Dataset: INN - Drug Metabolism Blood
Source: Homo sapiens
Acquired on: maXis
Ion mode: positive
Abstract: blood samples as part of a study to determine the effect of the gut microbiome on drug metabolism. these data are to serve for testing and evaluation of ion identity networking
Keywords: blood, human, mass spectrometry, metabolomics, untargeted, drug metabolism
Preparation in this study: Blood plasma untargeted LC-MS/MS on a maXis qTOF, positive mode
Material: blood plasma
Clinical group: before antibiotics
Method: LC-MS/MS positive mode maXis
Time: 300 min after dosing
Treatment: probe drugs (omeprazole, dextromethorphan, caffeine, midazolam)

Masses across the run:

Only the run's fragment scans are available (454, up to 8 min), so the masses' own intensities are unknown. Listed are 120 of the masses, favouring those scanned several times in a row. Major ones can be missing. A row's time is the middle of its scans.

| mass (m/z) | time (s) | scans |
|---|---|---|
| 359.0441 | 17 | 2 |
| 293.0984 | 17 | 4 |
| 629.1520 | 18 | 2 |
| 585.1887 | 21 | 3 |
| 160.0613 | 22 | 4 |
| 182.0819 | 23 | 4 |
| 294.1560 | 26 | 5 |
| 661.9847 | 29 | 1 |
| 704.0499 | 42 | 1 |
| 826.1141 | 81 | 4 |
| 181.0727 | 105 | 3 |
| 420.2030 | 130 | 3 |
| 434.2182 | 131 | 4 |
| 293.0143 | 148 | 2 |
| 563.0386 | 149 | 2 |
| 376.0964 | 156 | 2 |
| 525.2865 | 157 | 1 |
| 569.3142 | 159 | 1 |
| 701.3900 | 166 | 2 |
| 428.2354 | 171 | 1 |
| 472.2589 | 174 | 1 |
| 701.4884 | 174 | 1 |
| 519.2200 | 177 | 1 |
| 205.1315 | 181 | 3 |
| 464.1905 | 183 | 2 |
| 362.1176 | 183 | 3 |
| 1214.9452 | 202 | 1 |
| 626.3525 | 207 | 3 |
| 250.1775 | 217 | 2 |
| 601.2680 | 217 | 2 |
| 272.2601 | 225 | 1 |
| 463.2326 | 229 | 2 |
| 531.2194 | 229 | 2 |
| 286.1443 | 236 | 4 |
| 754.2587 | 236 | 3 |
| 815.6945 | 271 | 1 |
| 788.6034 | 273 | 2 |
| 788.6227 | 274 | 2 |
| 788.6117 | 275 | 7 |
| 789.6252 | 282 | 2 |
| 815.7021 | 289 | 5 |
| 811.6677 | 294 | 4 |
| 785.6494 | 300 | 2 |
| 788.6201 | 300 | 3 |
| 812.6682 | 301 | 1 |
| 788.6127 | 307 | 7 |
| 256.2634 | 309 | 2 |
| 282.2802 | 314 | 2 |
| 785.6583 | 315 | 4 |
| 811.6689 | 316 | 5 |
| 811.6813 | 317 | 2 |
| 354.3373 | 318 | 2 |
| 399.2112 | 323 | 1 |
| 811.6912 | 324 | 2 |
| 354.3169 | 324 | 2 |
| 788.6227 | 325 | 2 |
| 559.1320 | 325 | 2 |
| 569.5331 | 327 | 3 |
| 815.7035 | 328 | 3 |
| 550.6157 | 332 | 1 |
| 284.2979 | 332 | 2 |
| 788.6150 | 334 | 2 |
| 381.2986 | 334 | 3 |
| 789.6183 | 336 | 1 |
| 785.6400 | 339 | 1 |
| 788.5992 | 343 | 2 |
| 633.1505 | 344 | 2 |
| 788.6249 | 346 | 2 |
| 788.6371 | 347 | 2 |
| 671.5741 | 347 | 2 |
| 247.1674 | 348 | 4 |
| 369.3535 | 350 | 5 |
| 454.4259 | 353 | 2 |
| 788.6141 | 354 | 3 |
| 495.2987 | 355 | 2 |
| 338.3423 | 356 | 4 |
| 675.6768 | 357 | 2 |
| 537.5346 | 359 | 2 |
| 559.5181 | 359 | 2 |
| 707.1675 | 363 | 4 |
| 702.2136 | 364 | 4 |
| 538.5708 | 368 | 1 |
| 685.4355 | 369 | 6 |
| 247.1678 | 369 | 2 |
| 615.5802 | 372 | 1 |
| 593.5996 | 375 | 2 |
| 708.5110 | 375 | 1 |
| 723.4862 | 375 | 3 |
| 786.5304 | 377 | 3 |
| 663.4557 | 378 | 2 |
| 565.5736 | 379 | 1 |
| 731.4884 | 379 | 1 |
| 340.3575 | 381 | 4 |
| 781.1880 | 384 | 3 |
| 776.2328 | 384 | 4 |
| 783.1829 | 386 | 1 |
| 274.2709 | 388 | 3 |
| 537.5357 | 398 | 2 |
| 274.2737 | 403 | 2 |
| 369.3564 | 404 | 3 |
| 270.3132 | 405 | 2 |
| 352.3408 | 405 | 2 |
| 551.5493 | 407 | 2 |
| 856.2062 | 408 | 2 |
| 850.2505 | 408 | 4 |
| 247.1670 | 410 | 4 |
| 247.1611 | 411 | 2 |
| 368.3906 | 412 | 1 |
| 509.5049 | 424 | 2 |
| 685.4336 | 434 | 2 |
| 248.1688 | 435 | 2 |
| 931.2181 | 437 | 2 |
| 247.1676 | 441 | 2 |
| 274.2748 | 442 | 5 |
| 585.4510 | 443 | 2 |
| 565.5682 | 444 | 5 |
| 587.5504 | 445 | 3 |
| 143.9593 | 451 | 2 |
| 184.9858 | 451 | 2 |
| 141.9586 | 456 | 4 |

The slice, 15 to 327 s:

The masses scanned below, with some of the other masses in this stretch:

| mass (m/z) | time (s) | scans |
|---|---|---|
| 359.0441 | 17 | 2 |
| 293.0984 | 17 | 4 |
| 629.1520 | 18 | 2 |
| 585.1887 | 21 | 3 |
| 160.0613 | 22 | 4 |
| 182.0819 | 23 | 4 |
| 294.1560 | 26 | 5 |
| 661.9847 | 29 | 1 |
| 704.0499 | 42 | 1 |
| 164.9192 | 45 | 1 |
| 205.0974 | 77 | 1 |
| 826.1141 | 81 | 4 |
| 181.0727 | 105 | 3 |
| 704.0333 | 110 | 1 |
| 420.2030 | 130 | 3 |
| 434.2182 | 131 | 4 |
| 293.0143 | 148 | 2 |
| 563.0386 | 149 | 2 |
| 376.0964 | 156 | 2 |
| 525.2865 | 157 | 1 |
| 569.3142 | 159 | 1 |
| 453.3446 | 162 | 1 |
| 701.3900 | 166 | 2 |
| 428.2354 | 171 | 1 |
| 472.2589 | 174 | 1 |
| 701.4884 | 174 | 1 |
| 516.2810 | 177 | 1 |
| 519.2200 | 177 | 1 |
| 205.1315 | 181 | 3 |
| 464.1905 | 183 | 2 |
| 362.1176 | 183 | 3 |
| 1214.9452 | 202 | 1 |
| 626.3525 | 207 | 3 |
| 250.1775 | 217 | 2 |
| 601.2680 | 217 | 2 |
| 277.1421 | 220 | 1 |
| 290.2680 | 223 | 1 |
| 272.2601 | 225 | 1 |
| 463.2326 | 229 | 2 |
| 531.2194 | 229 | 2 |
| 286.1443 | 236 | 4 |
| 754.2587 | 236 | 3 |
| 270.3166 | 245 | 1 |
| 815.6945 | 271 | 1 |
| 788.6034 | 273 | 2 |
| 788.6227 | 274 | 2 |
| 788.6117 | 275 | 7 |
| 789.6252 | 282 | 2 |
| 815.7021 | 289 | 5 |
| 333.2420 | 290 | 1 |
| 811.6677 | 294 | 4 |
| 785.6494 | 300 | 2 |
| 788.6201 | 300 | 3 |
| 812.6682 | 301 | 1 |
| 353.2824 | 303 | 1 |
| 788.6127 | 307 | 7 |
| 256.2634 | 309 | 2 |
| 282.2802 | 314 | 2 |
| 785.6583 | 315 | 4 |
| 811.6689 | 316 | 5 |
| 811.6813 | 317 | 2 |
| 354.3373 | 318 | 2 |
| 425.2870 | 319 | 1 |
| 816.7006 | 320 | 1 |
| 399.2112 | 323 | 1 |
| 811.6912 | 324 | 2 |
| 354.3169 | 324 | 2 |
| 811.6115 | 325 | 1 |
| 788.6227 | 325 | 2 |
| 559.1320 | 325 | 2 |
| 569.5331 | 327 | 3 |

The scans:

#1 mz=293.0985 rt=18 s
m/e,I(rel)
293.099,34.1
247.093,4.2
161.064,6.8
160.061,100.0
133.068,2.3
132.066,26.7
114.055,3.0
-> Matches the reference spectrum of EDTA. Formula C10H16N2O8, ion [M+H]+, structure O=C(O)CN(CCN(CC(=O)O)CC(=O)O)CC(=O)O.
Annotated peaks:
  m/z 114.055 C5H8NO2+
  m/z 132.066 C5H10NO3+
  m/z 160.061 C6H10NO4+ (piece *CCN(CC(=O)O)CC(=O)O)
  m/z 247.093 C9H15N2O6+ (CH2O2 lost)
  m/z 293.099 precursor

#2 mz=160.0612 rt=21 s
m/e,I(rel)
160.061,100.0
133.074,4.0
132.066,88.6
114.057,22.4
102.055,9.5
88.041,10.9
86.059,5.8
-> Composition C6H10NO4+; not identified further. May be an in-source fragment. Confidence 0.96.
Annotated peaks:
  m/z 86.059 C4H8NO+ (C2H2O3 lost)
  m/z 88.041 C3H6NO2+ (C3H4O2 lost)
  m/z 102.055 C4H8NO2+ (C2H2O2 lost)
  m/z 114.057 C5H8NO2+ (CH2O2 lost)
  m/z 132.066 C5H10NO3+ (CO lost)
  m/z 160.061 precursor

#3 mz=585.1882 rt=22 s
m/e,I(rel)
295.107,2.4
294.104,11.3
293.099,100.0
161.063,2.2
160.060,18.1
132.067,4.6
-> Elutes with scan 1, and the two masses fit one molecule, C10H16N2O8, as [M+H]+ there and [2M+H]+ here. That would make the ion C20H33N4O16+.
Annotated peaks:
  m/z 132.067 C5H10NO3+
  m/z 160.060 C6H10NO4+

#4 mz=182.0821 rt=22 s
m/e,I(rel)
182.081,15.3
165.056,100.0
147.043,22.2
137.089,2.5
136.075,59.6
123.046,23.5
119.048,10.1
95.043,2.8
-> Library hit: Tyrosine; C9H11NO3; [M+H]+; c1cc(O)ccc1CC(N)C(=O)O. Isomers are not excluded.
Annotated peaks:
  m/z 119.048 C8H7O+ (CH5NO2 lost)
  m/z 123.046 C7H7O2+ (C2H5NO lost)
  m/z 136.075 C8H10NO+ (CH2O2 lost)
  m/z 147.043 C9H7O2+ (H2O + NH3 lost)
  m/z 165.056 C9H9O3+ (NH3 lost)
  m/z 182.081 precursor

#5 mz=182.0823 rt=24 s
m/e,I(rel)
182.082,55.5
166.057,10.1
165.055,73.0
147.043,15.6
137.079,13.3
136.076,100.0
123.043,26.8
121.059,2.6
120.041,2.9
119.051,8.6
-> Putatively Tyrosine (C9H11NO3, [M+H]+): NC(Cc1ccc(O)cc1)C(=O)O.
Annotated peaks:
  m/z 119.051 C8H7O+ (CH5NO2 lost)
  m/z 123.043 C7H7O2+ (C2H5NO lost)
  m/z 136.076 C8H10NO+ (CH2O2 lost)
  m/z 147.043 C9H7O2+ (H2O + NH3 lost)
  m/z 165.055 C9H9O3+ (NH3 lost)
  m/z 182.082 precursor

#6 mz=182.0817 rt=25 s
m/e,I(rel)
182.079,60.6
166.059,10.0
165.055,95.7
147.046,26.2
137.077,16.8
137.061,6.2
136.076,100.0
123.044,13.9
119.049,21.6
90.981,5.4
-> Level 2: Tyrosine | C9H11NO3 | [M+H]+ | NC(Cc1ccc(O)cc1)C(=O)O.
Annotated peaks:
  m/z 119.049 C8H7O+ (CH5NO2 lost)
  m/z 123.044 C7H7O2+ (C2H5NO lost)
  m/z 136.076 C8H10NO+ (CH2O2 lost)
  m/z 147.046 C9H7O2+ (H2O + NH3 lost)
  m/z 165.055 C9H9O3+ (NH3 lost)
  m/z 182.079 precursor

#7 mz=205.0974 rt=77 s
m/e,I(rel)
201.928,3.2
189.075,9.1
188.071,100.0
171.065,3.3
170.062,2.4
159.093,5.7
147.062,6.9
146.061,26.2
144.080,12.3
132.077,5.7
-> Composition C11H13N2O2+; not identified further. Confidence 1.00.
Annotated peaks:
  m/z 144.080 C10H10N+ (CH3NO2 lost)
  m/z 146.061 C9H8NO+ (C2H5NO lost)
  m/z 159.093 C10H11N2+ (CH2O2 lost)
  m/z 188.071 C11H10NO2+ (NH3 lost)

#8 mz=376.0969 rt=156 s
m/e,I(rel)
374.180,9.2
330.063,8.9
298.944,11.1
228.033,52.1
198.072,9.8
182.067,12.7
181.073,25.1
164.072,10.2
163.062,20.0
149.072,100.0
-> C17H17N3O5S, [M+H]+: COc1ccc2[nH]c(S(=O)Cc3ncc(C(=O)O)c(OC)c3C)nc2c1 or an isomer (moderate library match).
Annotated peaks:
  m/z 149.072 C8H9N2O+
  m/z 228.033 C9H10NO4S+

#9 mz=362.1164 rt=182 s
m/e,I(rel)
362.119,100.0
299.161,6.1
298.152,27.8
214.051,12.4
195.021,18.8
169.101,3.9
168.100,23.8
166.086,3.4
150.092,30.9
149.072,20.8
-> Omeprazole sulfone, COc1ccc2nc(S(=O)(=O)Cc3ncc(C)c(OC)c3C)[nH]c2c1; C17H19N3O4S, [M+H]+. No standard was run. Confidence 0.93. Class: Benzimidazoles.
Annotated peaks:
  m/z 149.072 C8H9N2O+ (piece *c1nc2ccc(OC)cc2[nH]1)
  m/z 150.092 C9H12NO+ (piece *Cc1ncc(C)c(OC)c1C)
  m/z 166.086 C9H12NO2+
  m/z 298.152 C17H20N3O2+ (O2S lost)
  m/z 362.119 precursor
Structure candidates for C17H19N3O4S [M+H]+, most likely first:
  Omeprazole sulfone, COc1ccc2nc(S(=O)(=O)Cc3ncc(C)c(OC)c3C)[nH]c2c1 (93%)
  not listed (7%)

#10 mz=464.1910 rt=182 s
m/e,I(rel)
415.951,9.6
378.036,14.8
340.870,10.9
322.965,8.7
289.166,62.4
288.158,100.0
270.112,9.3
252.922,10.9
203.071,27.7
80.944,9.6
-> Ion C23H30NO9+, likely [M+H]+ of C23H29NO9; structure open. Confidence 0.91.
Annotated peaks:
  m/z 203.071 C12H11O3+
  m/z 270.112 C16H16NO3+
  m/z 288.158 C17H22NO3+
  m/z 289.166 C14H25O6+
Structure candidates for C23H29NO9 [M+H]+, most likely first:
  COc1cc(C=CC=CC(=O)N2CCCCC2)ccc1OC1OC(C(=O)O)C(O)C(O)C1O (in silico) (20%)
  not listed (80%)

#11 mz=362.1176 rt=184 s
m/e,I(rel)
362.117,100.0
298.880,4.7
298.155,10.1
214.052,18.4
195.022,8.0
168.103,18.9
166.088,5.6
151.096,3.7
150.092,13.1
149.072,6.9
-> Omeprazole sulfone, COc1ccc2nc(S(=O)(=O)Cc3ncc(C)c(OC)c3C)[nH]c2c1; C17H19N3O4S, [M+H]+. No standard was run. Confidence 0.90.
Annotated peaks:
  m/z 150.092 C9H12NO+ (piece *Cc1ncc(C)c(OC)c1C)
  m/z 166.088 C9H12NO2+
  m/z 168.103 C9H14NO2+
  m/z 298.155 C17H20N3O2+ (O2S lost)
  m/z 362.117 precursor
Structure candidates for C17H19N3O4S [M+H]+, most likely first:
  Omeprazole sulfone, COc1ccc2nc(S(=O)(=O)Cc3ncc(C)c(OC)c3C)[nH]c2c1 (90%)
  not listed (10%)

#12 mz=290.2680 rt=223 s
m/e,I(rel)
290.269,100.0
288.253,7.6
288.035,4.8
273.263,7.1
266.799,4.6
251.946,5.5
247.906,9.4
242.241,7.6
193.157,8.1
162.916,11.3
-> Best ion formula, uncertain: C16H36NO3+. This ion alone may not settle the call.

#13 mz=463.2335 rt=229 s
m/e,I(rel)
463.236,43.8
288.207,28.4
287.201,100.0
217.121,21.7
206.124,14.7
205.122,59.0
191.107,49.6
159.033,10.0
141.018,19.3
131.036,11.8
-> Composition C25H35O8+; not identified further. Confidence 0.97.
Annotated peaks:
  m/z 131.036 C5H7O4+
  m/z 141.018 C6H5O4+
  m/z 191.107 C12H15O2+
  m/z 205.122 C13H17O2+
  m/z 217.121 C14H17O2+
  m/z 287.201 C19H27O2+
  m/z 463.236 precursor

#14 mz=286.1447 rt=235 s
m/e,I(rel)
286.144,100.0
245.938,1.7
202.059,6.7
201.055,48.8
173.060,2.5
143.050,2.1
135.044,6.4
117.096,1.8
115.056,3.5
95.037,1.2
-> Level 3: C17H19NO3 | [M+H]+ | Piperine or isomer | O=C(C=CC=Cc1ccc2c(c1)OCO2)N1CCCCC1.
Annotated peaks:
  m/z 115.056 C9H7+
  m/z 135.044 C8H7O2+
  m/z 143.050 C10H7O+
  m/z 173.060 C11H9O2+
  m/z 201.055 C12H9O3+ (C5H11N lost)
  m/z 286.144 precursor

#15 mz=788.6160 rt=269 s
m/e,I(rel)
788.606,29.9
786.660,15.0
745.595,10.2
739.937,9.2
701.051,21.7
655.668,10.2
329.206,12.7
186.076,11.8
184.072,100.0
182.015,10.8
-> Level 3: PC 36:1 | C44H86NO8P | [M+H]+.
Annotated peaks:
  m/z 184.072 C5H15NO4P+
  m/z 655.668 C42H87O4+

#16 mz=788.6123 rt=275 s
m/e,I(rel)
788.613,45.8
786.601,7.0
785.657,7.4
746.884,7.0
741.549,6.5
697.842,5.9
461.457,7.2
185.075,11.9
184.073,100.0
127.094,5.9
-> Lipid: PC 36:1 (C44H86NO8P, [M+H]+).
Annotated peaks:
  m/z 184.073 C5H15NO4P+
  m/z 788.613 precursor

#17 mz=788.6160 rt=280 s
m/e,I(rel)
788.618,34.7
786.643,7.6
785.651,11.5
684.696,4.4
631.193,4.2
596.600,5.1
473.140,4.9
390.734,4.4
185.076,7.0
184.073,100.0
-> phosphatidylcholine; PC 36:1; C44H86NO8P; [M+H]+.
Annotated peaks:
  m/z 184.073 C5H15NO4P+
  m/z 596.600 C38H78NO3+
  m/z 788.618 precursor

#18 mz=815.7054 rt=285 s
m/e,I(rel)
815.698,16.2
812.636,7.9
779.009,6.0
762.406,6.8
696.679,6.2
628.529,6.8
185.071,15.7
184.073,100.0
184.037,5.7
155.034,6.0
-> Level 3: SM 42:1;O2 | C47H95N2O6P | [M+H]+. Sum composition; the individual chains are not resolved.
Annotated peaks:
  m/z 184.073 C5H15NO4P+
  m/z 815.698 precursor

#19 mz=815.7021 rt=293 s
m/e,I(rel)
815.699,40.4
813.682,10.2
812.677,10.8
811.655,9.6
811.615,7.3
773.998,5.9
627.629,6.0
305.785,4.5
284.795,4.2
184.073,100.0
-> Fragments are those of a sphingomyelin. Mass fits SM 42:1;O2, C47H95N2O6P, as [M+H]+.
Annotated peaks:
  m/z 184.073 C5H15NO4P+
  m/z 815.699 precursor

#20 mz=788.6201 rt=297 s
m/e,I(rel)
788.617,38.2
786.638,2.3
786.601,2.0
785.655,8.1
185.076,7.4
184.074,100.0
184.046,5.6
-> Lipid: PC 36:1 (C44H86NO8P, [M+H]+).

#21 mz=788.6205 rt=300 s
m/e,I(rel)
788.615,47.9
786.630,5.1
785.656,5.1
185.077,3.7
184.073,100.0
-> [M+H]+ of PC 36:1, C44H86NO8P (rule-based lipid annotation).
Annotated peaks:
  m/z 184.073 C5H15NO4P+
  m/z 788.615 precursor

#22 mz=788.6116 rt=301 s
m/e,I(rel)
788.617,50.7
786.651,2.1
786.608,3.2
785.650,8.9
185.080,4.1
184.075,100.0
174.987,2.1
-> Ion C44H87NO8P+, likely [M+H]+ of C44H86NO8P; structure open. Confidence 0.96. Class: Glycerophospholipids.

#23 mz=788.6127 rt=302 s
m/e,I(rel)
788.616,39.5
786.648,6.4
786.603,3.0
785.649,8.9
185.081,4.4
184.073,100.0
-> [M+H]+ of PC 36:1, C44H86NO8P (rule-based lipid annotation).
Annotated peaks:
  m/z 184.073 C5H15NO4P+
  m/z 185.081 C9H13O4+
  m/z 788.616 precursor

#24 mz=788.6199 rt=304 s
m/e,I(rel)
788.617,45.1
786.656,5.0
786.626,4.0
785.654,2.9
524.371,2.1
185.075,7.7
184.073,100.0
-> Level 3: PC 36:1 | C44H86NO8P | [M+H]+. Only the total of carbons and double bonds is known.
Annotated peaks:
  m/z 184.073 C5H15NO4P+
  m/z 788.617 precursor

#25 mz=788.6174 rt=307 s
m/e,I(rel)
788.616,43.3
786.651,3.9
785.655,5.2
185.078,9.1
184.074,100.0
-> Level 3: PC 36:1 | C44H86NO8P | [M+H]+.

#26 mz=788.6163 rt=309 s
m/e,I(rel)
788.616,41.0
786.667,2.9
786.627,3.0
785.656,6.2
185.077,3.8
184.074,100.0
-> Level 3: PC 36:1 | C44H86NO8P | [M+H]+.

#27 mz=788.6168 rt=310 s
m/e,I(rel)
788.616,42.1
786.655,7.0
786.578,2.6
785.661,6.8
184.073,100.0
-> Fragments are those of a phosphatidylcholine. Mass fits PC 36:1, C44H86NO8P, as [M+H]+.
Annotated peaks:
  m/z 184.073 C5H15NO4P+
  m/z 788.616 precursor

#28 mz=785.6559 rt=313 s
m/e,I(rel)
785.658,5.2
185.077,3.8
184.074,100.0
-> Fragments are those of a sphingomyelin. Mass fits SM 40:2;O2, C45H89N2O6P, as [M+H]+.

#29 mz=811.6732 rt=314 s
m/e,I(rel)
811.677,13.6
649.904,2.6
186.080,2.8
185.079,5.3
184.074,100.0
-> Lipid: SM 42:3;O2 (C47H91N2O6P, [M+H]+).

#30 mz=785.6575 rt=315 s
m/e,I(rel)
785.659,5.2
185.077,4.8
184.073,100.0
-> Level 3: SM 40:2;O2 | C45H89N2O6P | [M+H]+.
Annotated peaks:
  m/z 184.073 C5H15NO4P+
  m/z 785.659 precursor

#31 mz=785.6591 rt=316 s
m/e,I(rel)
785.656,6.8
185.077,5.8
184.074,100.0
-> [M+H]+ of SM 40:2;O2, C45H89N2O6P. Confidence 0.92.

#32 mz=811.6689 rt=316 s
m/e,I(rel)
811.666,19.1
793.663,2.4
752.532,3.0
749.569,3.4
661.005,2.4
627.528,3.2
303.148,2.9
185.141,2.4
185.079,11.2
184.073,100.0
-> Level 3: SM 42:3;O2 | C47H91N2O6P | [M+H]+.
Annotated peaks:
  m/z 184.073 C5H15NO4P+
  m/z 811.666 precursor

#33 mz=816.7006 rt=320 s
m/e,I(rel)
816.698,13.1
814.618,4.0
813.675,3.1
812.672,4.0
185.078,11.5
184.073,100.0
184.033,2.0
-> Probably SM 42:1;O2, C47H95N2O6P, as [M+H]+. What was isolated is the M+1 isotope of that ion. Confidence 0.75.

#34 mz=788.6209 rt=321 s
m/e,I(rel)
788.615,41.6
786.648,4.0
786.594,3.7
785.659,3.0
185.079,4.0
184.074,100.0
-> Level 3: PC 36:1 | C44H86NO8P | [M+H]+.

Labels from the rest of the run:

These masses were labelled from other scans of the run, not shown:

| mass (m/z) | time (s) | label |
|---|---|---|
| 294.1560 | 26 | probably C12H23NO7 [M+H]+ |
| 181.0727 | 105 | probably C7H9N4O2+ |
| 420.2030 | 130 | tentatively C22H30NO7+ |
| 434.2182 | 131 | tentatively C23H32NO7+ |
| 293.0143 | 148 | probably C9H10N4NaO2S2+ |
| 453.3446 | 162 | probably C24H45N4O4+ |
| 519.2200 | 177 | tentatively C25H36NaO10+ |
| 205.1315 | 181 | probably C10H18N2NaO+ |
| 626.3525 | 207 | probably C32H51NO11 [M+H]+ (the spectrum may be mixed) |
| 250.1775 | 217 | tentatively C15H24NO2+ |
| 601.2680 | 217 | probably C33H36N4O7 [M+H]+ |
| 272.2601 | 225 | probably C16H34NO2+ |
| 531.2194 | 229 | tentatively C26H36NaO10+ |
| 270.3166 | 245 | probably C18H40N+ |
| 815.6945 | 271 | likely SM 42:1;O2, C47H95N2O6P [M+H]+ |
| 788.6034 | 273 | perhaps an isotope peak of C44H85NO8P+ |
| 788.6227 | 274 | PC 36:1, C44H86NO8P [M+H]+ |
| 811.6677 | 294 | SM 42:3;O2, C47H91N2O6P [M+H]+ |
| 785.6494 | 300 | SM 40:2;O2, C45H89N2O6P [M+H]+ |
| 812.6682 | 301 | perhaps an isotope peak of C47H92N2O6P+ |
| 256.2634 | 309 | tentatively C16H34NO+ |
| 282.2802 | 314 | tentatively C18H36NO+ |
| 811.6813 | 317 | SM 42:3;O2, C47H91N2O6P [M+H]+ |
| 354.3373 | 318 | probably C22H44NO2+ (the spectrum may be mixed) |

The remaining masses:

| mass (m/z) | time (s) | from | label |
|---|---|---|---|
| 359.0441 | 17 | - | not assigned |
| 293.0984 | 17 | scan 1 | putatively EDTA, C10H16N2O8 [M+H]+, usually a lab contaminant |
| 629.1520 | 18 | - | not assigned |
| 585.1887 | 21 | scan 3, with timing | probably [2M+H]+ of the molecule that gives 293.0984 (putatively EDTA), usually a lab contaminant |
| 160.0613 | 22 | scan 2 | C6H10NO4+ |
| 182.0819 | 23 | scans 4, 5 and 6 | putatively Tyrosine, C9H11NO3 [M+H]+ |
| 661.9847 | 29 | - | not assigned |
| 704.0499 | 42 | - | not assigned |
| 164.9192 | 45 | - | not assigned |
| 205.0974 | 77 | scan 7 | C11H13N2O2+ |
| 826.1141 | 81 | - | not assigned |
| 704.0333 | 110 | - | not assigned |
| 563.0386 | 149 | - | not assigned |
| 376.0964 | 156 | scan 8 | tentatively COc1ccc2[nH]c(S(=O)Cc3ncc(C(=O)O)c(OC)c3C)nc2c1 or an isomer, C17H17N3O5S [M+H]+ |
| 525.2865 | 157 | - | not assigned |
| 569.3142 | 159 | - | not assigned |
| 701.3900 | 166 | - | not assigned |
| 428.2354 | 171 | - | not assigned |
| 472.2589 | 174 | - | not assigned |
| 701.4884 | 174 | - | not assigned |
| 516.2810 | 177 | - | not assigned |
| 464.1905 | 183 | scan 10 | probably C23H29NO9 [M+H]+ |
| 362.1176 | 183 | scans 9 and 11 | Omeprazole sulfone, C17H19N3O4S [M+H]+ |
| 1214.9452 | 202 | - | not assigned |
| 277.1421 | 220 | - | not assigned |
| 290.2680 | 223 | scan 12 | tentatively C16H36NO3+ |
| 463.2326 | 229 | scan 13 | C25H35O8+ |
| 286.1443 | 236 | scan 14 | tentatively Piperine or an isomer, C17H19NO3 [M+H]+ |
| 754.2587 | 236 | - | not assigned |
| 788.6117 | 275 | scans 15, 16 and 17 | PC 36:1, C44H86NO8P [M+H]+ |
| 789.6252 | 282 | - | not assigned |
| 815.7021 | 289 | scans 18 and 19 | SM 42:1;O2, C47H95N2O6P [M+H]+ |
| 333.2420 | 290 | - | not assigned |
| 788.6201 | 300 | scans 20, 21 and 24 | PC 36:1, C44H86NO8P [M+H]+ |
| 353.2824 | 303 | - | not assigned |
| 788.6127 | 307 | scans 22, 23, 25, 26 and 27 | PC 36:1, C44H86NO8P [M+H]+ |
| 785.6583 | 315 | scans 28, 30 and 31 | SM 40:2;O2, C45H89N2O6P [M+H]+ |
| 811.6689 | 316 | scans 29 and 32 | SM 42:3;O2, C47H91N2O6P [M+H]+ |
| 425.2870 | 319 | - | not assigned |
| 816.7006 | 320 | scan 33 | perhaps an isotope peak of C47H96N2O6P+ |
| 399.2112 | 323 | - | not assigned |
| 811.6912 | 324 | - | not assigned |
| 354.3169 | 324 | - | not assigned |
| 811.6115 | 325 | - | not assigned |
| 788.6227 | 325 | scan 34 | PC 36:1, C44H86NO8P [M+H]+ |
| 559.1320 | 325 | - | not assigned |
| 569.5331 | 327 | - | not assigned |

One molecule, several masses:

- At 17 s, 2 masses probably come from one molecule, putatively EDTA (C10H16N2O8), usually a lab contaminant: 293.0984 [M+H]+ and 585.1887 [2M+H]+.